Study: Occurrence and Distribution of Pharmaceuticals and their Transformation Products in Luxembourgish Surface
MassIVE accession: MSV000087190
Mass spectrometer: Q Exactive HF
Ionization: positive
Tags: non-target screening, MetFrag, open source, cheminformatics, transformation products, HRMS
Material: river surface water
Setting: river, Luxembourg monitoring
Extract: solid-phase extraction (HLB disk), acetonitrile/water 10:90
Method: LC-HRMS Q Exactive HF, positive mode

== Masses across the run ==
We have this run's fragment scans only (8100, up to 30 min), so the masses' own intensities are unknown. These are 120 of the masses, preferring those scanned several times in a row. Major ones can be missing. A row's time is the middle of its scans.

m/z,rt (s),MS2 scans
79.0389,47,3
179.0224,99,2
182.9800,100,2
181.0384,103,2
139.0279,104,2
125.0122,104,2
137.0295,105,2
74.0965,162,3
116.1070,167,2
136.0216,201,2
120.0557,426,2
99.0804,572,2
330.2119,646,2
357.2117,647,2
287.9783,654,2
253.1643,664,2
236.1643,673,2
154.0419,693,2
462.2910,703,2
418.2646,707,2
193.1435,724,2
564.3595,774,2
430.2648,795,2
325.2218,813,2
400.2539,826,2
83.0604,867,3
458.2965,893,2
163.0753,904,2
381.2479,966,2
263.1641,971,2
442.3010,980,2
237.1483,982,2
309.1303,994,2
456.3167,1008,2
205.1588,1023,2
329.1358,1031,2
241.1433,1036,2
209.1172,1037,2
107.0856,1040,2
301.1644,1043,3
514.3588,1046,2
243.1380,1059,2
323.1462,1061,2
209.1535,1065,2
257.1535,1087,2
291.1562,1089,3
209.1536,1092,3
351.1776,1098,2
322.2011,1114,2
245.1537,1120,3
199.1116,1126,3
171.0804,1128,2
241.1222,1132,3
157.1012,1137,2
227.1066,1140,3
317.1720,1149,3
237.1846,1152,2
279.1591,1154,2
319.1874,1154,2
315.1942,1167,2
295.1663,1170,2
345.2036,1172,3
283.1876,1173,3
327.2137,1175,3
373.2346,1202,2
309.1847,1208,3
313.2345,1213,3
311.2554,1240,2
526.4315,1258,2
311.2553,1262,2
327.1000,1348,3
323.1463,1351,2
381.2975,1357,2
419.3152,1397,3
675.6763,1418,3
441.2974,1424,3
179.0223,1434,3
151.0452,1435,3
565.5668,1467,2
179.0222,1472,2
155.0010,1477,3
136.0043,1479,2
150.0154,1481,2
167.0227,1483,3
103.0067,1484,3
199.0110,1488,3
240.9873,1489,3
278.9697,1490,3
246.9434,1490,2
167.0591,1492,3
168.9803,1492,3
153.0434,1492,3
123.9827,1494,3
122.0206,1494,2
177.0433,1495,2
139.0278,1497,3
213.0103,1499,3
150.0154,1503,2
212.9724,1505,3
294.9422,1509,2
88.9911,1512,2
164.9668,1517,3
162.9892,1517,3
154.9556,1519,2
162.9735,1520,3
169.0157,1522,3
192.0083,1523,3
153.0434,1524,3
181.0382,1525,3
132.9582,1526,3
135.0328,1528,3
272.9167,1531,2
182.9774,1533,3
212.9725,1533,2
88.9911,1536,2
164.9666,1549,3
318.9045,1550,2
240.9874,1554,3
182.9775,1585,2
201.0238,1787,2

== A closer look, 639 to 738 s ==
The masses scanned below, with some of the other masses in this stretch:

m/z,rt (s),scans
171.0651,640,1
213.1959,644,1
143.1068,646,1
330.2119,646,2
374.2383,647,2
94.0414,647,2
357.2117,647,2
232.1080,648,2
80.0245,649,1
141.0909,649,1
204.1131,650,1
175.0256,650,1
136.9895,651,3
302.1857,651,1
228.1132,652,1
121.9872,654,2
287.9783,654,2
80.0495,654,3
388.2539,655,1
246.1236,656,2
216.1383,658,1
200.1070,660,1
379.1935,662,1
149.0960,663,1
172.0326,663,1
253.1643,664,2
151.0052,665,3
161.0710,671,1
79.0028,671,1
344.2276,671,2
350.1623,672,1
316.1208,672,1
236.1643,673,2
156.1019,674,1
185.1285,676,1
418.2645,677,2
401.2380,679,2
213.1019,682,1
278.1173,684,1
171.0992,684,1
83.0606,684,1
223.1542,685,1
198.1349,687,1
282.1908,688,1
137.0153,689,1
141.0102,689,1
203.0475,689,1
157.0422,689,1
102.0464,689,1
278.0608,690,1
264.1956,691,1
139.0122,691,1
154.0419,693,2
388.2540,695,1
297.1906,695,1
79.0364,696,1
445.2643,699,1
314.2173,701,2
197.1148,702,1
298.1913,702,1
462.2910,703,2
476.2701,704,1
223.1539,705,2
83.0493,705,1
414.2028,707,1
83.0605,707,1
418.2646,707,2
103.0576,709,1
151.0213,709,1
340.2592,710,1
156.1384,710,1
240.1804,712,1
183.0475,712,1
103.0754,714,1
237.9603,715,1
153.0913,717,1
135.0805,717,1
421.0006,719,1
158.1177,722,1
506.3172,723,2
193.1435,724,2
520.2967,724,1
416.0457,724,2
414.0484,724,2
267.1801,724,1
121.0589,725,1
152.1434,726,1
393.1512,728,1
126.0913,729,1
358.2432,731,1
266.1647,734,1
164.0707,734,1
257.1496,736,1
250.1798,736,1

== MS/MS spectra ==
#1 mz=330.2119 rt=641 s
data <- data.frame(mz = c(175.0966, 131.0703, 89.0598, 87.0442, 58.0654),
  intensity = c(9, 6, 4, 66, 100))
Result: Fragments with one fitting formula: 87.0442 C4H7O2+, 58.0654 C3H8N+.

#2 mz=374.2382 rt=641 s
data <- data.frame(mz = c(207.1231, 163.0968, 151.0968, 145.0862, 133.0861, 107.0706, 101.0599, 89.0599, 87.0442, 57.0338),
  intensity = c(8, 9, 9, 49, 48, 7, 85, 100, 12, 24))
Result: Tentatively 1,3-bis[2-[2-(2-hydroxyethoxy)ethoxy]ethoxy]propan-2-ol, OCCOCCOCCOCC(O)COCCOCCOCCO or a related isomer (C15H32O9, [M+NH4]+).
Candidates for C15H32O9 [M+NH4]+, with the chance of each: 1,3-bis[2-[2-(2-hydroxyethoxy)ethoxy]ethoxy]propan-2-ol, OCCOCCOCCOCC(O)COCCOCCOCCO, p=0.32 | OCCOCCOCC(COCCOCCO)OCCOCCO, p=0.07 | OCCOCCOCCOCCOCCOCCOCC(O)CO, p=0.04 | other, p=0.57
Peak formulas, by exact mass: 57.0338 = C3H5O+ | 87.0442 = C4H7O2+ | 89.0599 = C4H9O2+ | 101.0599 = C5H9O2+ | 107.0706 = C4H11O3+ | 133.0861 = C6H13O3+ | 145.0862 = C7H13O3+ | 151.0968 = C6H15O4+ | 163.0968 = C7H15O4+

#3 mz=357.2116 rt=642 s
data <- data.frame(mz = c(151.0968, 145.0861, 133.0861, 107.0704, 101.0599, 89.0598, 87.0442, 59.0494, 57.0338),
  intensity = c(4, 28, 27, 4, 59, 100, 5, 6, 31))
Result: Comes out with scan 2, and together they fit one molecule, C15H32O9, as [M+NH4]+ there and [M+H]+ here. The ion is then C15H33O9+.
Candidates for C15H32O9 [M+H]+, with the chance of each: 1,3-bis[2-[2-(2-hydroxyethoxy)ethoxy]ethoxy]propan-2-ol, OCCOCCOCCOCC(O)COCCOCCOCCO, p=0.16 | other, p=0.84
Peak formulas, by exact mass: 57.0338 = C3H5O+ | 59.0494 = C3H7O+ | 87.0442 = C4H7O2+ | 89.0598 = C4H9O2+ | 101.0599 = C5H9O2+ | 107.0704 = C4H11O3+ | 133.0861 = C6H13O3+ | 145.0861 = C7H13O3+ | 151.0968 = C6H15O4+

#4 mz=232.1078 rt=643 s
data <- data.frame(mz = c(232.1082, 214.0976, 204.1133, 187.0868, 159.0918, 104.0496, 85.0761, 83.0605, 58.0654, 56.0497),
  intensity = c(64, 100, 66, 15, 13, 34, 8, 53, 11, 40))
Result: Level 2: 4-Formylaminoantipyrine | C12H13N3O2 | [M+H]+ | n1(C)c(C)c(NC=O)c(=O)n1-c1ccccc1.
Peak formulas, by exact mass: 56.0497 = C3H6N+ (C9H8N2O2 lost) | 58.0654 = C3H8N+ (C9H6N2O2 lost) | 83.0605 = C4H7N2+ (C8H7NO2 lost) | 85.0761 = C4H9N2+ (C8H5NO2 lost) | 104.0496 = C7H6N+ (C5H8N2O2 lost) | 159.0918 = C10H11N2+ (C2H3NO2 lost) | 187.0868 = C11H11N2O+ (CH3NO lost) | 204.1133 = C11H14N3O+ (CO lost) | 214.0976 = C12H12N3O+ (H2O lost) | 232.1082 = precursor

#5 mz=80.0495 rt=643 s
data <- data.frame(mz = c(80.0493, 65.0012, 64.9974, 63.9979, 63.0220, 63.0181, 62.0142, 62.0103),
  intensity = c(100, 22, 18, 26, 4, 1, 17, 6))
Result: Tentative composition C5H6N+.

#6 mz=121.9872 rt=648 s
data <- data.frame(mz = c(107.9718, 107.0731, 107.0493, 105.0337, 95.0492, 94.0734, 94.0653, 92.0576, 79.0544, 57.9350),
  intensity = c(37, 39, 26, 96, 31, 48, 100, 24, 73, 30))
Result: No annotation.

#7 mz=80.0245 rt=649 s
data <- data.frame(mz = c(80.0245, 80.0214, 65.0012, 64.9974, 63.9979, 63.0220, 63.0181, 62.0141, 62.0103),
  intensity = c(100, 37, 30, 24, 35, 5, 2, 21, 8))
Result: The ion is C2H7OS+. What was isolated is the M+1 isotope of that ion.

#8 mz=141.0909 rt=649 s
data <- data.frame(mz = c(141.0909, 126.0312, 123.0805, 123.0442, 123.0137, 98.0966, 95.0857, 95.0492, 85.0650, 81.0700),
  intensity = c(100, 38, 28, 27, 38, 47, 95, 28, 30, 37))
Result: The ion is C8H13O2+.
Candidates for C8H12O2 [M+H]+, with the chance of each: 5-(2-methylpropyl)-3H-furan-2-one, CC(C)CC1=CCC(=O)O1, p=0.13 | 4-ethenyl-4-methyloxan-2-one, C=CC1(C)CCOC(=O)C1, p=0.09 | 4-butyl-2H-furan-5-one, CCCCC1=CCOC1=O, p=0.06 | 7,7-dimethyl-2-oxabicyclo[3.2.0]heptan-6-one, CC1(C)C(=O)C2CCOC21, p=0.05 | other, p=0.67
Peak formulas, by exact mass: 81.0700 = C6H9+ (C2H4O2 lost) | 85.0650 = C5H9O+ (C3H4O lost) | 95.0492 = C6H7O+ (C2H6O lost) | 95.0857 = C7H11+ (CH2O2 lost) | 123.0805 = C8H11O+ (H2O lost) | 141.0909 = precursor

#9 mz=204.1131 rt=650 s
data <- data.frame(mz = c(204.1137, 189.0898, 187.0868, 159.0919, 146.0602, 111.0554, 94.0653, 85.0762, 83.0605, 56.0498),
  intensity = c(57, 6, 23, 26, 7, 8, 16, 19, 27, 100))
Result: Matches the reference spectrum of 4-Aminoantipyrine. Formula C11H13N3O, ion [M+H]+, structure Cc1c(N)c(=O)n(-c2ccccc2)n1C.
Peak formulas, by exact mass: 56.0498 = C3H6N+ (C8H8N2O lost) | 83.0605 = C4H7N2+ (C7H7NO lost) | 85.0762 = C4H9N2+ (C7H5NO lost) | 94.0653 = C6H8N+ (C5H6N2O lost) | 111.0554 = C5H7N2O+ (C6H7N lost) | 146.0602 = C9H8NO+ (C2H6N2 lost) | 159.0919 = C10H11N2+ (CH3NO lost) | 187.0868 = C11H11N2O+ (NH3 lost) | 204.1137 = precursor

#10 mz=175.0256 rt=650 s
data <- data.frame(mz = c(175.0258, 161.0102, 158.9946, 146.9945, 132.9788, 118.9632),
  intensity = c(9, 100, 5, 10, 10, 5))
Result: Reads as calcium adduct ion (CaC3H12O4Na+).

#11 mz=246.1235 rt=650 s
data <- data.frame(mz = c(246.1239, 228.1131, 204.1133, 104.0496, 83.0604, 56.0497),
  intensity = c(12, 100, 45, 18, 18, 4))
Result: Level 2: 4-Acetamidoantipyrine | C13H15N3O2 | [M+H]+ | CC(=O)Nc1c(C)n(C)n(-c2ccccc2)c1=O.
Peak formulas, by exact mass: 56.0497 = C3H6N+ (C10H10N2O2 lost) | 83.0604 = C4H7N2+ (C9H9NO2 lost) | 104.0496 = C7H6N+ (C6H10N2O2 lost) | 204.1133 = C11H14N3O+ (C2H2O lost) | 228.1131 = C13H14N3O+ (H2O lost) | 246.1239 = precursor

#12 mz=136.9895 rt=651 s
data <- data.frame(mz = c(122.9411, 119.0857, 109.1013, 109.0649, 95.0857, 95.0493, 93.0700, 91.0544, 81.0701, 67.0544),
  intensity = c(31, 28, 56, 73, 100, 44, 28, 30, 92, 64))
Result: No annotation.

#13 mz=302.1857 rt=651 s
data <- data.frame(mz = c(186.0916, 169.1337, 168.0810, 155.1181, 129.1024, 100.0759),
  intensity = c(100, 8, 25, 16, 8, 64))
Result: Likely formula C17H23N3O2 ([M+H]+, ion C17H24N3O2+).
Peak formulas, by exact mass: 100.0759 = C5H10NO+ | 129.1024 = C6H13N2O+ (C11H11NO lost) | 155.1181 = C8H15N2O+ (C9H9NO lost) | 168.0810 = C12H10N+ (C5H14N2O2 lost) | 169.1337 = C9H17N2O+ (C8H7NO lost) | 186.0916 = C12H12NO+ (C5H12N2O lost)

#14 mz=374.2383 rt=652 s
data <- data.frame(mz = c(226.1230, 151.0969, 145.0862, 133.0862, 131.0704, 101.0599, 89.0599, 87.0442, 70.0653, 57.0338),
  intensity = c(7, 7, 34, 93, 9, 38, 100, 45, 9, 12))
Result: Likely formula C15H32O9 ([M+NH4]+, ion C15H36NO9+).
Candidates for C15H32O9 [M+NH4]+, with the chance of each: 1,3-bis[2-[2-(2-hydroxyethoxy)ethoxy]ethoxy]propan-2-ol, OCCOCCOCCOCC(O)COCCOCCOCCO, p=0.32 | OCCOCCOCC(COCCOCCO)OCCOCCO, p=0.07 | OCCOCCOCCOCCOCCOCCOCC(O)CO, p=0.04 | other, p=0.57
Peak formulas, by exact mass: 57.0338 = C3H5O+ | 87.0442 = C4H7O2+ | 89.0599 = C4H9O2+ | 101.0599 = C5H9O2+ | 131.0704 = C6H11O3+ | 133.0862 = C6H13O3+ | 145.0862 = C7H13O3+ | 151.0969 = C6H15O4+

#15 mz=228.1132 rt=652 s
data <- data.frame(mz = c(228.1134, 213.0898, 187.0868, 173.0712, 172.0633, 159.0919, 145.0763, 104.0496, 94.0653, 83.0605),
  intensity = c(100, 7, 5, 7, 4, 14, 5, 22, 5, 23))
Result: Appears at about the same time as scan 11, and together they fit one molecule, C13H15N3O2, as [M+H]+ there and [M+H-H2O]+ here. The ion is then C13H14N3O+.
Peak formulas, by exact mass: 83.0605 = C4H7N2+ (C9H7NO lost) | 94.0653 = C6H8N+ (C7H6N2O lost) | 104.0496 = C7H6N+ (C6H8N2O lost) | 145.0763 = C9H9N2+ (C4H5NO lost) | 159.0919 = C10H11N2+ (C3H3NO lost) | 172.0633 = C10H8N2O+• | 173.0712 = C10H9N2O+ (C3H5N lost) | 187.0868 = C11H11N2O+ (C2H3N lost) | 213.0898 = C12H11N3O+• | 228.1134 = precursor

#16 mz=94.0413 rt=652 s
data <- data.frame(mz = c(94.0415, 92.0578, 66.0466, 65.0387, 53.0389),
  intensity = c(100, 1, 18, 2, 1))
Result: Mass differences fit CO to 66.0466. Fragments with one fitting formula: 65.0387 C5H5+, 53.0389 C4H5+.

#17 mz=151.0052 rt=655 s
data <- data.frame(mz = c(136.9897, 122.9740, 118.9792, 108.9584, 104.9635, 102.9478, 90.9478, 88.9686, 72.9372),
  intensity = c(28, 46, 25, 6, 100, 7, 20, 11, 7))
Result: Reads as inorganic or metal-containing ion.

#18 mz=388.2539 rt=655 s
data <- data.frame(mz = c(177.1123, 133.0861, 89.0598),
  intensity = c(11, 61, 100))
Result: Octaethylene glycol, OCCOCCOCCOCCOCCOCCOCCOCCO or a close isomer (C16H34O9, [M+NH4]+). Likely class: Organooxygen compounds.
Candidates for C16H34O9 [M+NH4]+, with the chance of each: Octaethylene glycol, OCCOCCOCCOCCOCCOCCOCCOCCO, p=0.46 | other, p=0.54
Peak formulas, by exact mass: 89.0598 = C4H9O2+ | 133.0861 = C6H13O3+ | 177.1123 = C8H17O4+

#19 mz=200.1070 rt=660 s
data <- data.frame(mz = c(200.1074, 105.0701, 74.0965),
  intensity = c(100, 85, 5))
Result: The ion is C13H14NO+.
Peak formulas, by exact mass: 105.0701 = C8H9+ (C5H5NO lost) | 200.1074 = precursor

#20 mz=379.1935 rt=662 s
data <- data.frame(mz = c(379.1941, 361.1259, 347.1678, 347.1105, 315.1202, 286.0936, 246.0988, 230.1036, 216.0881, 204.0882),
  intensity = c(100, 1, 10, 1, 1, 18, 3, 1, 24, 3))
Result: Tentative composition C15H32NaO9+. Another ion of the same compound would help confirm this.

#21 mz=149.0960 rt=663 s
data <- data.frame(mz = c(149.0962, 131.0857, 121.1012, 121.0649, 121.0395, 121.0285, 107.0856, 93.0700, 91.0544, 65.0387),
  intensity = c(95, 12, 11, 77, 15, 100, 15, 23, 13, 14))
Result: The ion is C10H13O+.
Peak formulas, by exact mass: 65.0387 = C5H5+ (C5H8O lost) | 91.0544 = C7H7+ (C3H6O lost) | 93.0700 = C7H9+ (C3H4O lost) | 107.0856 = C8H11+ (C2H2O lost) | 121.0649 = C8H9O+ (C2H4 lost) | 121.1012 = C9H13+ (CO lost) | 131.0857 = C10H11+ (H2O lost) | 149.0962 = precursor

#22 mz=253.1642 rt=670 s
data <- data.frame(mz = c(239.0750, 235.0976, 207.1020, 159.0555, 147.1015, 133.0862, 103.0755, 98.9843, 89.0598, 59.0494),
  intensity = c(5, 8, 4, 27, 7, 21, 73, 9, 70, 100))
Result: [M+H]+ of C11H24O6. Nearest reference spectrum 2,5,8,11,14-Pentaoxahexadecan-16-ol, COCCOCCOCCOCCOCCO; the fit is partial, so an isomer is as likely.
Peak formulas, by exact mass: 59.0494 = C3H7O+ (C8H18O5 lost) | 89.0598 = C4H9O2+ (C7H16O4 lost) | 103.0755 = C5H11O2+ (C6H14O4 lost) | 133.0862 = C6H13O3+ (C5H12O3 lost) | 147.1015 = C7H15O3+ (C4H10O3 lost)

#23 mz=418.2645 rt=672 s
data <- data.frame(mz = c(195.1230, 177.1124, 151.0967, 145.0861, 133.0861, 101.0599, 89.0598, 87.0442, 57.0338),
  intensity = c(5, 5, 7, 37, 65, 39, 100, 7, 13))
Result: Likely formula C17H36O10 ([M+NH4]+, ion C17H40NO10+).
Candidates for C17H36O10 [M+NH4]+, with the chance of each: OCCOCCOCCOCCOCCOCC(O)COCCOCCO (in silico), p=0.08 | OCCOCCOCCOCCOCC(O)COCCOCCOCCO (in silico), p=0.07 | other, p=0.85
Peak formulas, by exact mass: 57.0338 = C3H5O+ | 87.0442 = C4H7O2+ | 89.0598 = C4H9O2+ | 101.0599 = C5H9O2+ | 133.0861 = C6H13O3+ | 145.0861 = C7H13O3+ | 151.0967 = C6H15O4+ | 177.1124 = C8H17O4+ | 195.1230 = C8H19O5+

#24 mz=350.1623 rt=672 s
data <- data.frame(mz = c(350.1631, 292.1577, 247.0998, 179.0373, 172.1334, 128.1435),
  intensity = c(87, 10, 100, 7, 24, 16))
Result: Likely formula C18H24ClN3O2 ([M+H]+, ion C18H25ClN3O2+).
Candidates for C18H24ClN3O2 [M+H]+, with the chance of each: CCN(CCCC(C)Nc1ccnc2cc(Cl)ccc12)CC(=O)O (in silico), p=0.19 | other, p=0.81
Peak formulas, by exact mass: 128.1435 = C8H18N+ | 172.1334 = C9H18NO2+ (C9H7ClN2 lost) | 179.0373 = C9H8ClN2+ (C9H17NO2 lost) | 247.0998 = C14H16ClN2+ (C4H9NO2 lost) | 292.1577 = C16H23ClN3+ (C2H2O2 lost) | 350.1631 = precursor

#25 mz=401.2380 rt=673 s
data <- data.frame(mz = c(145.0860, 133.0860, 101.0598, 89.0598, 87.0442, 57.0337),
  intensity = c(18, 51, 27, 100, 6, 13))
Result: Comes out with scan 23, and the two masses fit one molecule, C17H36O10, as [M+NH4]+ there and [M+H]+ here. That would make the ion C17H37O10+.
Candidates for C17H36O10 [M+H]+, with the chance of each: OCCOCCOCCOCCOCC(O)COCCOCCOCCO (in silico), p=0.08 | OCCOCCOCCOCCOCC(CO)OCCOCCOCCO (in silico), p=0.03 | other, p=0.89
Peak formulas, by exact mass: 57.0337 = C3H5O+ | 87.0442 = C4H7O2+ | 89.0598 = C4H9O2+ | 101.0598 = C5H9O2+ | 133.0860 = C6H13O3+ | 145.0860 = C7H13O3+

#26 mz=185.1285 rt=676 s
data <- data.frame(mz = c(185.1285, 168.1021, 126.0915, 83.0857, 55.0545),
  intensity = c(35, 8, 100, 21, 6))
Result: The ion is C9H17N2O2+.
Peak formulas, by exact mass: 55.0545 = C4H7+ (C5H10N2O2 lost) | 83.0857 = C6H11+ (C3H6N2O2 lost) | 126.0915 = C7H12NO+ (C2H5NO lost) | 168.1021 = C9H14NO2+ (NH3 lost) | 185.1285 = precursor

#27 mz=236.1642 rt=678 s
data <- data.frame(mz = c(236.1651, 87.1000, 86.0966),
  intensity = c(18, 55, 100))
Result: Likely formula C14H21NO2 ([M+H]+, ion C14H22NO2+). This scan alone may not settle the call.
Candidates for C14H21NO2 [M+H]+, with the chance of each: 3-(diethylamino)-1-(4-methoxyphenyl)propan-1-one, CCN(CC)CCC(=O)c1ccc(OC)cc1, p=0.15 | other, p=0.85
Peak formulas, by exact mass: 86.0966 = C5H12N+ (C9H10O2 lost) | 236.1651 = precursor

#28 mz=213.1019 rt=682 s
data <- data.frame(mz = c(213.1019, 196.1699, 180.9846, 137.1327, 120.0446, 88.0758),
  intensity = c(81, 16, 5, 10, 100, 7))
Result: Tentative composition C13H13N2O+. This spectrum alone may not be enough to confirm it.
Candidates for C13H12N2O [M+H]+, with the chance of each: bis(4-aminophenyl)methanone, Nc1ccc(C(=O)c2ccc(N)cc2)cc1, p=0.26 | other, p=0.74
Peak formulas, by exact mass: 120.0446 = C7H6NO+ (C6H7N lost) | 213.1019 = precursor

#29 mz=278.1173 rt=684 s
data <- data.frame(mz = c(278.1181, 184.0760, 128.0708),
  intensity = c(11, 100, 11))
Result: Tentative formulas, best first: C18H16NO2+, score 0.88. The first would be C18H15NO2 as [M+H]+. If C18H16NO2+: assigned ions: 184.0760 C12H10NO+, 128.0708 C6H10NO2+.

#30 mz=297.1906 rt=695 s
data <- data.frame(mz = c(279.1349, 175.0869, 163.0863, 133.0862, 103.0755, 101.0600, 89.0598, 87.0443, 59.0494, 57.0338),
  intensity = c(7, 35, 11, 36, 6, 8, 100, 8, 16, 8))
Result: Likely formula C13H28O7 ([M+H]+, ion C13H29O7+).
Candidates for C13H28O7 [M+H]+, with the chance of each: hexaethylene glycol monomethyl ether, COCCOCCOCCOCCOCCOCCO, p=0.19 | CC(CO)OCCOCCOCCOCCOCCO (in silico), p=0.11 | OCCCOCCOCCOCCOCCOCCO, p=0.10 | CC(O)COCCOCCOCCOCCOCCO, p=0.09 | other, p=0.51
Peak formulas, by exact mass: 57.0338 = C3H5O+ | 59.0494 = C3H7O+ | 87.0443 = C4H7O2+ | 89.0598 = C4H9O2+ | 101.0600 = C5H9O2+ | 103.0755 = C5H11O2+ (C8H18O5 lost) | 133.0862 = C6H13O3+ (C7H16O4 lost)

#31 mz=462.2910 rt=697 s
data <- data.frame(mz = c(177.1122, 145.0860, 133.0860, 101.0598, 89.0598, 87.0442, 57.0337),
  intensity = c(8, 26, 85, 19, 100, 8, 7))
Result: Likely formula C19H40O11 ([M+NH4]+, ion C19H44NO11+). Likely class: Glycerolipids.
Candidates for C19H40O11 [M+NH4]+, with the chance of each: OCCOCCOCCOCCOCC(O)COCCOCCOCCOCCO (in silico), p=0.06 | OCCOCCOCCOCCOCCOCC(O)COCCOCCOCCO (in silico), p=0.05 | other, p=0.89
Peak formulas, by exact mass: 57.0337 = C3H5O+ | 87.0442 = C4H7O2+ | 89.0598 = C4H9O2+ | 101.0598 = C5H9O2+ | 133.0860 = C6H13O3+ | 145.0860 = C7H13O3+ | 177.1122 = C8H17O4+

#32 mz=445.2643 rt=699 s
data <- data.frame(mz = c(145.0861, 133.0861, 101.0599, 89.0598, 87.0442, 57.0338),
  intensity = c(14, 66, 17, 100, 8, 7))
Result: Comes out with scan 31, and together they fit one molecule, C19H40O11, as [M+NH4]+ there and [M+H]+ here. The ion is then C19H41O11+.
Peak formulas, by exact mass: 57.0338 = C3H5O+ | 87.0442 = C4H7O2+ | 89.0598 = C4H9O2+ | 101.0599 = C5H9O2+ | 133.0861 = C6H13O3+ | 145.0861 = C7H13O3+

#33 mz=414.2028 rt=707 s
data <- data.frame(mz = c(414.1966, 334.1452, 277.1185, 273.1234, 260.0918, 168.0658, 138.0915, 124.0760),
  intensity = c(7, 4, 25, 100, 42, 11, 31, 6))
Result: Fragments with one fitting formula: 168.0658 C8H10NO3+, 138.0915 C8H12NO+, 124.0760 C7H10NO+. Tentative formulas, best first: C22H28N3O5+, score 0.43.

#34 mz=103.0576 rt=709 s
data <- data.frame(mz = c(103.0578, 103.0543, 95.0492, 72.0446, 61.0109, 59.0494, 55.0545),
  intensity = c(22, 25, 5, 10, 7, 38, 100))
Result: Likely formula C5H10S ([M+H]+, ion C5H11S+).
Candidates for C5H10S [M+H]+, with the chance of each: 1-(Methylthio)-1-butene, CCC=CSC, p=0.18 | pentane-2-thione, CCCC(C)=S, p=0.05 | methylsulfanylmethylcyclopropane, CSCC1CC1, p=0.03 | other, p=0.74
Peak formulas, by exact mass: 55.0545 = C4H7+ (CH4S lost) | 61.0109 = C2H5S+ (C3H6 lost) | 103.0578 = precursor

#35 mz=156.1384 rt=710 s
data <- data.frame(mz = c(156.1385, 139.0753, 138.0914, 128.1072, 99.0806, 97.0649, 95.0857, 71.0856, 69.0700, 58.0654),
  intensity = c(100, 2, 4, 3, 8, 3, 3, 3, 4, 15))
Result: The ion is C9H18NO+.
Peak formulas, by exact mass: 58.0654 = C3H8N+ (C6H10O lost) | 69.0700 = C5H9+ (C4H9NO lost) | 71.0856 = C5H11+ (C4H7NO lost) | 95.0857 = C7H11+ (C2H7NO lost) | 97.0649 = C6H9O+ (C3H9N lost) | 99.0806 = C6H11O+ (C3H7N lost) | 128.1072 = C7H14NO+ (C2H4 lost) | 156.1385 = precursor

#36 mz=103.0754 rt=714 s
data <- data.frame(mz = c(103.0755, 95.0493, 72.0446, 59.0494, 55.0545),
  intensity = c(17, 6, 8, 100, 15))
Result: The ion is C5H11O2+. Possibly formed in the source.
Peak formulas, by exact mass: 55.0545 = C4H7+ (CH4O2 lost) | 59.0494 = C3H7O+ (C2H4O lost) | 103.0755 = precursor

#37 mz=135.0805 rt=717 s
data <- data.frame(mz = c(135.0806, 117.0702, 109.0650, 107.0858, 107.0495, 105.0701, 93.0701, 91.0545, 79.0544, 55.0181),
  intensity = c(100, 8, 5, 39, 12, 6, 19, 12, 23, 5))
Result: The ion is C9H11O+.
Peak formulas, by exact mass: 55.0181 = C3H3O+ (C6H8 lost) | 79.0544 = C6H7+ (C3H4O lost) | 91.0545 = C7H7+ (C2H4O lost) | 93.0701 = C7H9+ (C2H2O lost) | 105.0701 = C8H9+ (CH2O lost) | 107.0495 = C7H7O+ (C2H4 lost) | 107.0858 = C8H11+ (CO lost) | 109.0650 = C7H9O+ (C2H2 lost) | 117.0702 = C9H9+ (H2O lost) | 135.0806 = precursor

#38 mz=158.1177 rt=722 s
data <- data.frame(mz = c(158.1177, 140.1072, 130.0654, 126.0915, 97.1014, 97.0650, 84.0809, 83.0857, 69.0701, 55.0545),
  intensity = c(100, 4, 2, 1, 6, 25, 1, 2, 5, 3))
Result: The ion is C8H16NO2+.
Peak formulas, by exact mass: 55.0545 = C4H7+ (C4H9NO2 lost) | 69.0701 = C5H9+ (C3H7NO2 lost) | 83.0857 = C6H11+ (C2H5NO2 lost) | 84.0809 = C5H10N+ (C3H6O2 lost) | 97.0650 = C6H9O+ (C2H7NO lost) | 97.1014 = C7H13+ (CH3NO2 lost) | 126.0915 = C7H12NO+ (CH4O lost) | 140.1072 = C8H14NO+ (H2O lost) | 158.1177 = precursor

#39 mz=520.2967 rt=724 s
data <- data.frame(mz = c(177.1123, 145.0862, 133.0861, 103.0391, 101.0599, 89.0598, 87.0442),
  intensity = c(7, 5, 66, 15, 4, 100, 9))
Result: Likely formula C21H42O13 ([M+NH4]+, ion C21H46NO13+).
Peak formulas, by exact mass: 87.0442 = C4H7O2+ | 89.0598 = C4H9O2+ | 101.0599 = C5H9O2+ | 103.0391 = C4H7O3+ | 133.0861 = C6H13O3+ | 145.0862 = C7H13O3+ | 177.1123 = C8H17O4+

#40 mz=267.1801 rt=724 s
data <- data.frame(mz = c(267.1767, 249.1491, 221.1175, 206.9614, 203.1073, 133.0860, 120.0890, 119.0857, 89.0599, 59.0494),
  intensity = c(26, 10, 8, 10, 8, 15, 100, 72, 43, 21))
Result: Likely formula C12H26O6 ([M+H]+, ion C12H27O6+). This scan alone may not settle the call.
Peak formulas, by exact mass: 59.0494 = C3H7O+ | 89.0599 = C4H9O2+ (C8H18O4 lost) | 119.0857 = C9H11+ | 133.0860 = C6H13O3+ (C6H14O3 lost)

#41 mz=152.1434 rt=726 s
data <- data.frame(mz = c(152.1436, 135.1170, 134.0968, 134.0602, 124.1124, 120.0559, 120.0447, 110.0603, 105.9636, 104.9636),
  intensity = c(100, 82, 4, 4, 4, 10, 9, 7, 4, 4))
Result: The ion is C10H18N+.
Peak formulas, by exact mass: 124.1124 = C8H14N+ (C2H4 lost) | 135.1170 = C10H15+ (NH3 lost) | 152.1436 = precursor

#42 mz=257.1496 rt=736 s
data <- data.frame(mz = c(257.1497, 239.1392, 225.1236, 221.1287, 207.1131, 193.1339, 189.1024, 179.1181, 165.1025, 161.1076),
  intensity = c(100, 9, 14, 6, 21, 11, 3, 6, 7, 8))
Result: Likely formula C12H20N2O4 ([M+H]+, ion C12H21N2O4+).
Peak formulas, by exact mass: 161.1076 = C10H13N2+ | 165.1025 = C9H13N2O+ (C3H8O3 lost) | 179.1181 = C10H15N2O+ (C2H6O3 lost) | 189.1024 = C11H13N2O+ | 193.1339 = C11H17N2O+ (CH2O2 + H2O lost) | 207.1131 = C11H15N2O2+ | 221.1287 = C12H17N2O2+ (2 H2O lost) | 225.1236 = C11H17N2O3+ (CH4O lost) | 239.1392 = C12H19N2O3+ (H2O lost) | 257.1497 = precursor

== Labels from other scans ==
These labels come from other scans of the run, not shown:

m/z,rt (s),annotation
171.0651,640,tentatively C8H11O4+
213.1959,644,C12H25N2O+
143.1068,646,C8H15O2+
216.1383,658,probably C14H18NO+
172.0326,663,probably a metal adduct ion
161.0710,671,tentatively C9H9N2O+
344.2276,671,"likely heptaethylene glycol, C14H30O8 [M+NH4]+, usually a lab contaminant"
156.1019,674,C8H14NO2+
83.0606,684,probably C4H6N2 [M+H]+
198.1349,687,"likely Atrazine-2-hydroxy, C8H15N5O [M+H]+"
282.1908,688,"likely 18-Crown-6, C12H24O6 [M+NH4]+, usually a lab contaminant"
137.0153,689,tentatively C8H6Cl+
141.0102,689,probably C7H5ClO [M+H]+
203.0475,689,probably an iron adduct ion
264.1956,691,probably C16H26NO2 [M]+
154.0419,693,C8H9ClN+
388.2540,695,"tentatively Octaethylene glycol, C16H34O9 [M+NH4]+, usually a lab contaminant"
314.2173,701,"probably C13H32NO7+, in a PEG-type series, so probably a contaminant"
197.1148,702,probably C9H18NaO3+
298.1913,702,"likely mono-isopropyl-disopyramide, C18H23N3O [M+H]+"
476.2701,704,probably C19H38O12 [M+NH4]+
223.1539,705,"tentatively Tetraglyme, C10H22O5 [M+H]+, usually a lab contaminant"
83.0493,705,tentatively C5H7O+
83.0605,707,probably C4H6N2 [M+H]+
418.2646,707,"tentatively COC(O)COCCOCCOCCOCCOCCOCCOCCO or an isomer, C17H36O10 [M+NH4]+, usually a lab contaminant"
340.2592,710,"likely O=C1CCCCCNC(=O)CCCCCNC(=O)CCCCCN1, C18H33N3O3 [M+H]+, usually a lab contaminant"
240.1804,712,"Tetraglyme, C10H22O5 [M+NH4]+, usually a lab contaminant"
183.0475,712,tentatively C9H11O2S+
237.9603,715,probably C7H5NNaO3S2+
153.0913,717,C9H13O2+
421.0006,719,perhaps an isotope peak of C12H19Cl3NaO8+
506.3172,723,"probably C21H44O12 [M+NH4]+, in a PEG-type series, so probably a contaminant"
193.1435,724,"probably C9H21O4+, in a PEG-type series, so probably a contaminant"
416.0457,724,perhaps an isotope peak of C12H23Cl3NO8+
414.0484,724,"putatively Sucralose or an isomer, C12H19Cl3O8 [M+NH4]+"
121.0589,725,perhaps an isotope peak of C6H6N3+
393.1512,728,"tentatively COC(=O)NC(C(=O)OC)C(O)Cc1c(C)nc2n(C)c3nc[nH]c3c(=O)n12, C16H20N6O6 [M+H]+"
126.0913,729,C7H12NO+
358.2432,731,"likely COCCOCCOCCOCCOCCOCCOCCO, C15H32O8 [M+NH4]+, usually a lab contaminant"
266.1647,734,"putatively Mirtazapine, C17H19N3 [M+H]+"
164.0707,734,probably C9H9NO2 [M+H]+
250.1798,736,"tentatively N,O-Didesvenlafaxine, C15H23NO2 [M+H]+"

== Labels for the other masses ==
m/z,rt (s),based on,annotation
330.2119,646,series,"probably a PEG-type polymer or detergent, one of a series with steps of C2H4O"
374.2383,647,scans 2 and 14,"tentatively 1,3-bis[2-[2-(2-hydroxyethoxy)ethoxy]ethoxy]propan-2-ol or an isomer, C15H32O9 [M+NH4]+, usually a lab contaminant"
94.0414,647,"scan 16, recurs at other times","unlabelled (perhaps background, or a peak's tail)"
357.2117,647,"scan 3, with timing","probably [M+H]+ of the molecule that gives 374.2383 (C15H32O9), usually a lab contaminant"
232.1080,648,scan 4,"putatively 4-Formylaminoantipyrine, C12H13N3O2 [M+H]+"
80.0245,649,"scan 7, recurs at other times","perhaps an isotope peak of C2H7OS+ (perhaps background, or a peak's tail)"
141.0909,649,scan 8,C8H13O2+
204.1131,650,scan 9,"putatively 4-Aminoantipyrine, C11H13N3O [M+H]+"
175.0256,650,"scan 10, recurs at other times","probably a calcium adduct ion (perhaps background, or a peak's tail)"
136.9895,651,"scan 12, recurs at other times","unlabelled (perhaps background, or a peak's tail)"
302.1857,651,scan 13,probably C17H23N3O2 [M+H]+
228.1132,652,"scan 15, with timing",probably [M+H-H2O]+ of the molecule that gives 246.1236 (putatively 4-Acetamidoantipyrine)
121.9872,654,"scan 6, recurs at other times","unlabelled (perhaps background, or a peak's tail)"
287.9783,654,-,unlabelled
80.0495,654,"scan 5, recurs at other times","tentatively C5H6N+ (perhaps background, or a peak's tail)"
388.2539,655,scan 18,"Octaethylene glycol or an isomer, C16H34O9 [M+NH4]+, usually a lab contaminant"
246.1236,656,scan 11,"putatively 4-Acetamidoantipyrine, C13H15N3O2 [M+H]+"
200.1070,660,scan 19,C13H14NO+
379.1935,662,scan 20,tentatively C15H32NaO9+
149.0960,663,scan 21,C10H13O+
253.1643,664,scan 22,"tentatively 2,5,8,11,14-Pentaoxahexadecan-16-ol or an isomer, C11H24O6 [M+H]+, usually a lab contaminant"
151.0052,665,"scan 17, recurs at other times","probably an inorganic or metal-containing ion (perhaps background, or a peak's tail)"
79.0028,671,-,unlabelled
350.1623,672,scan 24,probably C18H24ClN3O2 [M+H]+
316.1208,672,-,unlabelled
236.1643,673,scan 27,probably C14H21NO2 [M+H]+
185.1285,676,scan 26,C9H17N2O2+
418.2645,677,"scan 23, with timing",probably [M+NH4]+ of the molecule that gives 401.2380 (C17H36O10)
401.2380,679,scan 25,probably C17H36O10 [M+H]+
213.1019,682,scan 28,tentatively C13H13N2O+
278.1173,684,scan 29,unlabelled
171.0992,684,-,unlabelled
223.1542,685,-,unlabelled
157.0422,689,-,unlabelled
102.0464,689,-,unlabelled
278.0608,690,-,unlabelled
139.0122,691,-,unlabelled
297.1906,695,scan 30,probably C13H28O7 [M+H]+
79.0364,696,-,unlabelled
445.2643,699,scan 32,probably C19H40O11 [M+H]+
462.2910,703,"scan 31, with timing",probably [M+NH4]+ of the molecule that gives 445.2643 (C19H40O11)
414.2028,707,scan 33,unlabelled
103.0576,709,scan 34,probably C5H10S [M+H]+
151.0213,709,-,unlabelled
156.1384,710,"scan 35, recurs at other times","C9H18NO+ (perhaps background, or a peak's tail)"
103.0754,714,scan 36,C5H11O2+
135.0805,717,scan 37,C9H11O+
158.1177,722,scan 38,C8H16NO2+
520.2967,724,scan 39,probably C21H42O13 [M+NH4]+
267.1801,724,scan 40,probably C12H26O6 [M+H]+
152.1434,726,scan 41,C10H18N+
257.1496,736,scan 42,probably C12H20N2O4 [M+H]+

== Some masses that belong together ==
- At 647 s, 2 masses probably come from one molecule, tentatively 1,3-bis[2-[2-(2-hydroxyethoxy)ethoxy]ethoxy]propan-2-ol or an isomer (C15H32O9), usually a lab contaminant: 374.2383 [M+NH4]+ and 357.2117 [M+H]+.
- At 656 s, 2 masses probably come from one molecule, putatively 4-Acetamidoantipyrine (C13H15N3O2): 246.1236 [M+H]+ and 228.1132 [M+H-H2O]+.
- At 679 s, 2 masses probably come from one molecule, C17H36O10: 401.2380 [M+H]+ and 418.2645 [M+NH4]+.
- At 699 s, 2 masses probably come from one molecule, C19H40O11: 445.2643 [M+H]+ and 462.2910 [M+NH4]+.